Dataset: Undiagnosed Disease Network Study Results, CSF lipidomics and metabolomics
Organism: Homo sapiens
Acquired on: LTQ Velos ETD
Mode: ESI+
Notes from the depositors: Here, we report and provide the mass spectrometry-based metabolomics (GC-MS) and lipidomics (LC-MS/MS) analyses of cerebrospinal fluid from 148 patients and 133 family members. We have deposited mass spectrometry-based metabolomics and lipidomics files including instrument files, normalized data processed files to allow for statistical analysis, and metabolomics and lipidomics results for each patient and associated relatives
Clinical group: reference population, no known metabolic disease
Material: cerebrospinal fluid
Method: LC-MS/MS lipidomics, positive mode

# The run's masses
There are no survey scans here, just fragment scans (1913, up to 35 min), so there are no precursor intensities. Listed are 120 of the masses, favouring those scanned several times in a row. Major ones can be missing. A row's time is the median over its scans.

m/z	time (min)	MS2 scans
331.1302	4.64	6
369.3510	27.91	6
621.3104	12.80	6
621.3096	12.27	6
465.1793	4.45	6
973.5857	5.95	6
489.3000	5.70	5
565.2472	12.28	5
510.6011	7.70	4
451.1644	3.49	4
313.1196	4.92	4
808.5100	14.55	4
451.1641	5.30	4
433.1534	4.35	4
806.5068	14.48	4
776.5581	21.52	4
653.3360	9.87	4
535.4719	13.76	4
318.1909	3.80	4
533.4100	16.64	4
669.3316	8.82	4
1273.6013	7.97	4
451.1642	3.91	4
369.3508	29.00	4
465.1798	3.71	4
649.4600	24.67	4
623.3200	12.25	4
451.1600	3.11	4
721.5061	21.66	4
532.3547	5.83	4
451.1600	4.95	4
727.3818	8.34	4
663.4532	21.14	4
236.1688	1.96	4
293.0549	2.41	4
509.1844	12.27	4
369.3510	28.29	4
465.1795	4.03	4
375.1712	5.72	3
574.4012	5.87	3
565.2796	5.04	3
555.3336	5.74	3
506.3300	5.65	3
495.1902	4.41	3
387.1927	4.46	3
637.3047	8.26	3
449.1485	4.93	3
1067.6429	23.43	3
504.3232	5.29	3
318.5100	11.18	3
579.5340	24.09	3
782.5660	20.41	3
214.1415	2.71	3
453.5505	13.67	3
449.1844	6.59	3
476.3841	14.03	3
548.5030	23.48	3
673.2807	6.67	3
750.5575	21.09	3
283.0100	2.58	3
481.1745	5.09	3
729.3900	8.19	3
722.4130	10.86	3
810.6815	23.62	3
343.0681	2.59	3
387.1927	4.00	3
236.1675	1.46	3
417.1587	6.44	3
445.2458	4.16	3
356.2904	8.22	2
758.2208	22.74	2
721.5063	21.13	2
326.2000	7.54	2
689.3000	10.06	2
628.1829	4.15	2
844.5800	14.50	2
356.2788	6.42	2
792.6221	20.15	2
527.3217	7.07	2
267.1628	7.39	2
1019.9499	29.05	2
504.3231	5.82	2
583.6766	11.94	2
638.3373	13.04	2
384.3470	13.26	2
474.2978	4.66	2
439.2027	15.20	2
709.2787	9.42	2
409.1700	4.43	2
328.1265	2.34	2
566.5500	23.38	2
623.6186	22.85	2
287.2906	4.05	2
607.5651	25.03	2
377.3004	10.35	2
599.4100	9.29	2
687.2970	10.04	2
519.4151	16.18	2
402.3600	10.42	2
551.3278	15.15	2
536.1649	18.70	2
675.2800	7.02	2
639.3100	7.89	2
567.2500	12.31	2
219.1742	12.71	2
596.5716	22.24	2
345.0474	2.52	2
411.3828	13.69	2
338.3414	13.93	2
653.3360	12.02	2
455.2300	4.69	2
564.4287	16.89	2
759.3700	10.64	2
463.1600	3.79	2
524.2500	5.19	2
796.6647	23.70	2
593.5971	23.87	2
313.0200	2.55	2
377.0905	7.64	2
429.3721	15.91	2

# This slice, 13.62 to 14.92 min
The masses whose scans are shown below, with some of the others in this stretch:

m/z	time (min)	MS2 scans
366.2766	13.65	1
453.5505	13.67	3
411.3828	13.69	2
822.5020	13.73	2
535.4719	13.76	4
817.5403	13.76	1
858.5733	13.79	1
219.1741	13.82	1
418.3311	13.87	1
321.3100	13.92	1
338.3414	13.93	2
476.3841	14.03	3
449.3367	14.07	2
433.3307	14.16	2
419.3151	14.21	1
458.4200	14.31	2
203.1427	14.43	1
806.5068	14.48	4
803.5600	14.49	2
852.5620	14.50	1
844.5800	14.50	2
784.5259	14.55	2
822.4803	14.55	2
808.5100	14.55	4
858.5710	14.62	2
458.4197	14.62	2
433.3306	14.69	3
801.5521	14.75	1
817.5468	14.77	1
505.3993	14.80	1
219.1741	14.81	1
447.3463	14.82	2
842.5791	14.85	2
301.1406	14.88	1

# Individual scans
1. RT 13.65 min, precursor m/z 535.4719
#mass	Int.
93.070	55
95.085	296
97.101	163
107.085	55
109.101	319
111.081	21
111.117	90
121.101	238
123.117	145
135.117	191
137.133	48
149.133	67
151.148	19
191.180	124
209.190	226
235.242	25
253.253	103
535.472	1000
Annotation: Peaks explained: 209.190 C14H25O+, 135.117 C10H15+, 121.101 C9H13+, 109.101 C8H13+, 97.101 C7H13+, 95.085 C7H11+. Ion formula C34H63O4+; adduct and structure open. Estimated probability 0.95. Likely class: Glycerolipids.

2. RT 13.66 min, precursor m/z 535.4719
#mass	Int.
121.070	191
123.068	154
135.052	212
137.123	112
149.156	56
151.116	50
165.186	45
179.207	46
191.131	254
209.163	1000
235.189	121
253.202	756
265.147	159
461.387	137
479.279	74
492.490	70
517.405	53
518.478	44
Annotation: Ion formula C34H63O4+; adduct and structure open. A better scan would help confirm this.

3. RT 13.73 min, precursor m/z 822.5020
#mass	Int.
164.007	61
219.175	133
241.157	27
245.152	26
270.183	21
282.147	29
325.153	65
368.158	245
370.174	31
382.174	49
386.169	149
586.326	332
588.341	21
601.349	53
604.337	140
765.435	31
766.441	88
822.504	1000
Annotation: Assigned product ions: 586.326 C33H45N3NaO5+, 386.169 C18H25N3NaO5+, 368.158 C18H23N3NaO4+. Likely formula C48H69N3O7 ([M+Na]+, ion C48H69N3NaO7+). Estimated probability 0.89.
Possible structures for C48H69N3O7 [M+Na]+ (probability): CC(C)(C)c1cc(Cn2c(=O)n(Cc3cc(C(C)(C)C)c(O)c(C(C)(C)C)c3)c(=O)n(Cc3cc(C(C)(C)C)c(O)c(C(C)(C)CO)c3)c2=O)cc(C(C)(C)C)c1O (in silico) 0.07; CC(C)(C)c1cc(Cn2c(=O)n(Cc3cc(C(C)(C)C)c(O)c(C(C)(C)C)c3)c(=O)n(C(O)c3cc(C(C)(C)C)c(O)c(C(C)(C)C)c3)c2=O)cc(C(C)(C)C)c1O (in silico) 0.04; CC(C)(C)c1cc(Cn2c(=O)n(Cc3cc(C(C)(C)C)c(O)c(C(C)(C)C)c3)c(=O)n(Cc3cc(C(C)(C)C)c(O)c(C(C)(C)C)c3O)c2=O)cc(C(C)(C)C)c1O (in silico) 0.04; none of these 0.85

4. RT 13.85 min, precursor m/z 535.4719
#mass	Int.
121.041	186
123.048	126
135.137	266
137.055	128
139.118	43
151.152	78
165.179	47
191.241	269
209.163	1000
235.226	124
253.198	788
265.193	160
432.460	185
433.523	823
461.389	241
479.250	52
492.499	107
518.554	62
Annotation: Ion formula C34H63O4+; adduct and structure open. A better scan would help confirm this.

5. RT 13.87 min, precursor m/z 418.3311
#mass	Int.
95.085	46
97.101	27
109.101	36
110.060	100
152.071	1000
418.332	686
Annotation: Fragments: 152.071 C8H10NO2+, 110.060 C6H8NO+, 95.085 C7H11+. [M+H]+ of C26H43NO3; a weak lead is (4-acetamidophenyl) octadecanoate, CCCCCCCCCCCCCCCCCC(=O)Oc1ccc(NC(C)=O)cc1 or something close to it. Estimated probability 0.66.

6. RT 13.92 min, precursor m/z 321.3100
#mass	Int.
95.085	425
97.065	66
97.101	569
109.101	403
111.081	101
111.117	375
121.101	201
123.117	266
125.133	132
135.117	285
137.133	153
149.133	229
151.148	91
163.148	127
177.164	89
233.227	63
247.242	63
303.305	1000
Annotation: By mass alone: 121.101 C9H13+, 111.117 C8H15+, 109.101 C8H13+, 97.101 C7H13+, 95.085 C7H11+.

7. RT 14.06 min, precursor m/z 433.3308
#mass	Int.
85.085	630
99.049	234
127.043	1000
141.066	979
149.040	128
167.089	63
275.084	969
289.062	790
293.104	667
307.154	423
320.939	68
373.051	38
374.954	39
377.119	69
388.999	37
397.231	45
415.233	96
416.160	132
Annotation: Best ion formula, uncertain: C27H45O4+. A better scan would help confirm this. Some main peaks are unassigned, so the spectrum may be mixed.

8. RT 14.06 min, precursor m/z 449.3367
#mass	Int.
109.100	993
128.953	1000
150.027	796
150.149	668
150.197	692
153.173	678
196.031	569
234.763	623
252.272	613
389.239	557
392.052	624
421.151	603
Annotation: Best ion formula, uncertain: C26H45N2O4+. A better scan would help confirm this.

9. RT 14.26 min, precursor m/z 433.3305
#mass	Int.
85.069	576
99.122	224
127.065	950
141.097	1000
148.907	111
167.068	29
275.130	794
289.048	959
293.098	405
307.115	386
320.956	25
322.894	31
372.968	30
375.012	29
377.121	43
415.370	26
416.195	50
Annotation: Best ion formula, uncertain: C27H45O4+. A better scan would help confirm this. Some main peaks are unassigned, so the spectrum may be mixed.

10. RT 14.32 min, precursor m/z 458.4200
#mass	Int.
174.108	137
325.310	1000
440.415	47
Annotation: Best ion formula, uncertain: C27H56NO4+. Estimated probability 0.89.

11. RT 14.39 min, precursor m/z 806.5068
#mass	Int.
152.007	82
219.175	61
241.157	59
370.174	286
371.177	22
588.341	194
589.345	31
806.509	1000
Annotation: Peaks explained: 588.341 C33H47N3NaO5+, 370.174 C18H25N3NaO4+, 152.007 C3H3N3NaO3+. [M+Na]+ of C48H69N3O6; a weak lead is CC(C)Cc1cc(Cn2c(=O)n(Cc3cc(CC(C)C)c(O)c(C(C)(C)C)c3)c(=O)n(Cc3cc(CC(C)C)c(O)c(C(C)(C)C)c3)c2=O)cc(C(C)(C)C)c1O or something close to it. Estimated probability 0.51.

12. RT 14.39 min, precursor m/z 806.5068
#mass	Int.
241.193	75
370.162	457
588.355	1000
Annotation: Likely formula C48H69N3O6 ([M+Na]+, ion C48H69N3NaO6+). Estimated probability 0.75. Likely class: Benzene and substituted derivatives. A better scan would help confirm this.

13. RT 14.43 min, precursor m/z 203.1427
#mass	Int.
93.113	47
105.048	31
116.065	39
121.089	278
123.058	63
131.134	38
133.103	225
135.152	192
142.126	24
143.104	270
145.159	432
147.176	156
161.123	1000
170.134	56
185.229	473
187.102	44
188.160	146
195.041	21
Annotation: Best ion formula, uncertain: C14H19O+. A better scan would help confirm this. Some main peaks are unassigned, so the spectrum may be mixed.

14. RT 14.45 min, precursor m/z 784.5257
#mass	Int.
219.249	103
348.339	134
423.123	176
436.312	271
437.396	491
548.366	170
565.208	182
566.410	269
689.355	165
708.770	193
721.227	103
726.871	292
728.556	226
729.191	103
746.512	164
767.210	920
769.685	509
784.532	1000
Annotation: Elutes with scan 11, and together they fit one molecule, C48H69N3O6, as [M+Na]+ there and [M+H]+ here. That would make the ion C48H70N3O6+.

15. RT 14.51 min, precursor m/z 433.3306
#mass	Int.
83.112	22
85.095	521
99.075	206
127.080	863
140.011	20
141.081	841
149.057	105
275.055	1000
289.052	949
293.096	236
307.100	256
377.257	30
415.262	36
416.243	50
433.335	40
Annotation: Best ion formula, uncertain: C27H45O4+. A better scan would help confirm this. Some main peaks are unassigned, so the spectrum may be mixed.

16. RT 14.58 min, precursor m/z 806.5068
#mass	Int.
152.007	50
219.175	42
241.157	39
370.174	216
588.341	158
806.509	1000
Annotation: Assigned product ions: 588.341 C33H47N3NaO5+, 370.174 C18H25N3NaO4+, 152.007 C3H3N3NaO3+. [M+Na]+ of C48H69N3O6; a weak lead is CC(C)Cc1cc(Cn2c(=O)n(Cc3cc(CC(C)C)c(O)c(C(C)(C)C)c3)c(=O)n(Cc3cc(CC(C)C)c(O)c(C(C)(C)C)c3)c2=O)cc(C(C)(C)C)c1O or something close to it. Estimated probability 0.51. Likely class: Benzene and substituted derivatives.

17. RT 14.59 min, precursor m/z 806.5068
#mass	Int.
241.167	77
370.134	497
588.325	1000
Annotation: Best ion formula, uncertain: C48H69N3NaO6+. A better scan would help confirm this.

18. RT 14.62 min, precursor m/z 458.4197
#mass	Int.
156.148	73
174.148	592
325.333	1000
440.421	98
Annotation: Ion formula C27H56NO4+; adduct and structure open. A better scan would help confirm this.

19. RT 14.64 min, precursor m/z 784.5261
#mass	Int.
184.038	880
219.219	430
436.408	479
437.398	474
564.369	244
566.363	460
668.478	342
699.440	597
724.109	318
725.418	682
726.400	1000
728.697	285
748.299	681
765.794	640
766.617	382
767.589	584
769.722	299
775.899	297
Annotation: This mass peaks at the same time as that of scan 11, and the two masses fit one molecule, C48H69N3O6, as [M+Na]+ there and [M+H]+ here. That would make the ion C48H70N3O6+.

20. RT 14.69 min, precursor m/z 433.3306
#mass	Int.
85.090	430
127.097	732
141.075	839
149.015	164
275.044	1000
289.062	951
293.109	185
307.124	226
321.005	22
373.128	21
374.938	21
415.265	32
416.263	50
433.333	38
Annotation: Ion formula C27H45O4+; adduct and structure open. A better scan would help confirm this. Some main peaks are unassigned, so the spectrum may be mixed.

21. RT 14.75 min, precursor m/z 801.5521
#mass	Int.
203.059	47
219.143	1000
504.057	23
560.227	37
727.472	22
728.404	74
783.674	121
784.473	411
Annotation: Best ion formula, uncertain: C48H73N4O6+. This ion alone may not settle the call.

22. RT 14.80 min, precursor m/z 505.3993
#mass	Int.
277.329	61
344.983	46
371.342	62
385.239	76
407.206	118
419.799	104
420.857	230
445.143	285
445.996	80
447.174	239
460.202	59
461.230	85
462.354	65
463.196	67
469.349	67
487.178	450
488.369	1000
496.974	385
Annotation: Best ion formula, uncertain: C30H53N2O4+.

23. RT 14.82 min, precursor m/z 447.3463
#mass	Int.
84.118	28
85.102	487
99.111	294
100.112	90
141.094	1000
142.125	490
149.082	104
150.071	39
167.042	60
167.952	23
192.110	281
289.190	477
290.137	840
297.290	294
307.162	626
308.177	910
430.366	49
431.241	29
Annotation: Best ion formula, uncertain: C28H47O4+. A better scan would help confirm this. Some main peaks are unassigned, so the spectrum may be mixed.

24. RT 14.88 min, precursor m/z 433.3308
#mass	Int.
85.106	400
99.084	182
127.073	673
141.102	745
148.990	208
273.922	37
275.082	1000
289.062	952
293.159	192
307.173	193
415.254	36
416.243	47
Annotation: Best ion formula, uncertain: C27H45O4+. A better scan would help confirm this. Some main peaks are unassigned, so the spectrum may be mixed.

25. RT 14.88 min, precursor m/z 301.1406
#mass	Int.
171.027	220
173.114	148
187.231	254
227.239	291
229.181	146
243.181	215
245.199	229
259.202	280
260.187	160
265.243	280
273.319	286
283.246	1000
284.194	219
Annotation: Ion formula C16H22NaO4+; adduct and structure open. This ion alone may not settle the call.

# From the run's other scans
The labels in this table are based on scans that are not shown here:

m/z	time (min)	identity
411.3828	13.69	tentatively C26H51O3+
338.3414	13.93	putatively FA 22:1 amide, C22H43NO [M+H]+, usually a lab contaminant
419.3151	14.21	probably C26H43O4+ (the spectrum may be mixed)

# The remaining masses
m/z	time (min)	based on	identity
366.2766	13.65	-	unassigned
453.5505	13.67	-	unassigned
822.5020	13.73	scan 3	probably C48H69N3O7 [M+Na]+
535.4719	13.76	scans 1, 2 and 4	C34H63O4+
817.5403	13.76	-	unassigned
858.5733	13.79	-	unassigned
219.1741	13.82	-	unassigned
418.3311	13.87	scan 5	tentatively (4-acetamidophenyl) octadecanoate or an isomer, C26H43NO3 [M+H]+
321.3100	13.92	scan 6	unassigned
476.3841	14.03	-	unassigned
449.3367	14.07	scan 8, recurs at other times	tentatively C26H45N2O4+ (perhaps background, or a peak's tail)
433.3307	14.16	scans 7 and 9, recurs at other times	tentatively C27H45O4+ (the spectrum may be mixed) (perhaps background, or a peak's tail)
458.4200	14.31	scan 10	tentatively C27H56NO4+
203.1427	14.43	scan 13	tentatively C14H19O+ (the spectrum may be mixed)
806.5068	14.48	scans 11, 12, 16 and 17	tentatively CC(C)Cc1cc(Cn2c(=O)n(Cc3cc(CC(C)C)c(O)c(C(C)(C)C)c3)c(=O)n(Cc3cc(CC(C)C)c(O)c(C(C)(C)C)c3)c2=O)cc(C(C)(C)C)c1O or an isomer, C48H69N3O6 [M+Na]+, usually a lab contaminant
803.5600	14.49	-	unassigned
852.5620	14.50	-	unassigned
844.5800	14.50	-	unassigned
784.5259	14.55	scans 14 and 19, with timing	probably [M+H]+ of the molecule that gives 806.5068 (C48H69N3O6), usually a lab contaminant
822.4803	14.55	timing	probably [M+K]+ of the molecule that gives 806.5068 (C48H69N3O6), usually a lab contaminant
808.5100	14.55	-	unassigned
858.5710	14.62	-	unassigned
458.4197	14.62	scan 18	probably C27H56NO4+
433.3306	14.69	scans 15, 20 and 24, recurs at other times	tentatively C27H45O4+ (the spectrum may be mixed) (perhaps background, or a peak's tail)
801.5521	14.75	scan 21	tentatively C48H73N4O6+
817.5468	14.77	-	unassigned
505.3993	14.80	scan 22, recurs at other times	tentatively C30H53N2O4+ (perhaps background, or a peak's tail)
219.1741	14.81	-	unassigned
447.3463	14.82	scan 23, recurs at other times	tentatively C28H47O4+ (the spectrum may be mixed) (perhaps background, or a peak's tail)
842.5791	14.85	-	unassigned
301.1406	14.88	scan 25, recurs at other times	probably C16H22NaO4+ (perhaps background, or a peak's tail)

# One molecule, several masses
- At 14.48 min, 3 masses probably come from one molecule, tentatively CC(C)Cc1cc(Cn2c(=O)n(Cc3cc(CC(C)C)c(O)c(C(C)(C)C)c3)c(=O)n(Cc3cc(CC(C)C)c(O)c(C(C)(C)C)c3)c2=O)cc(C(C)(C)C)c1O or an isomer (C48H69N3O6), usually a lab contaminant: 806.5068 [M+Na]+, 784.5259 [M+H]+ and 822.4803 [M+K]+.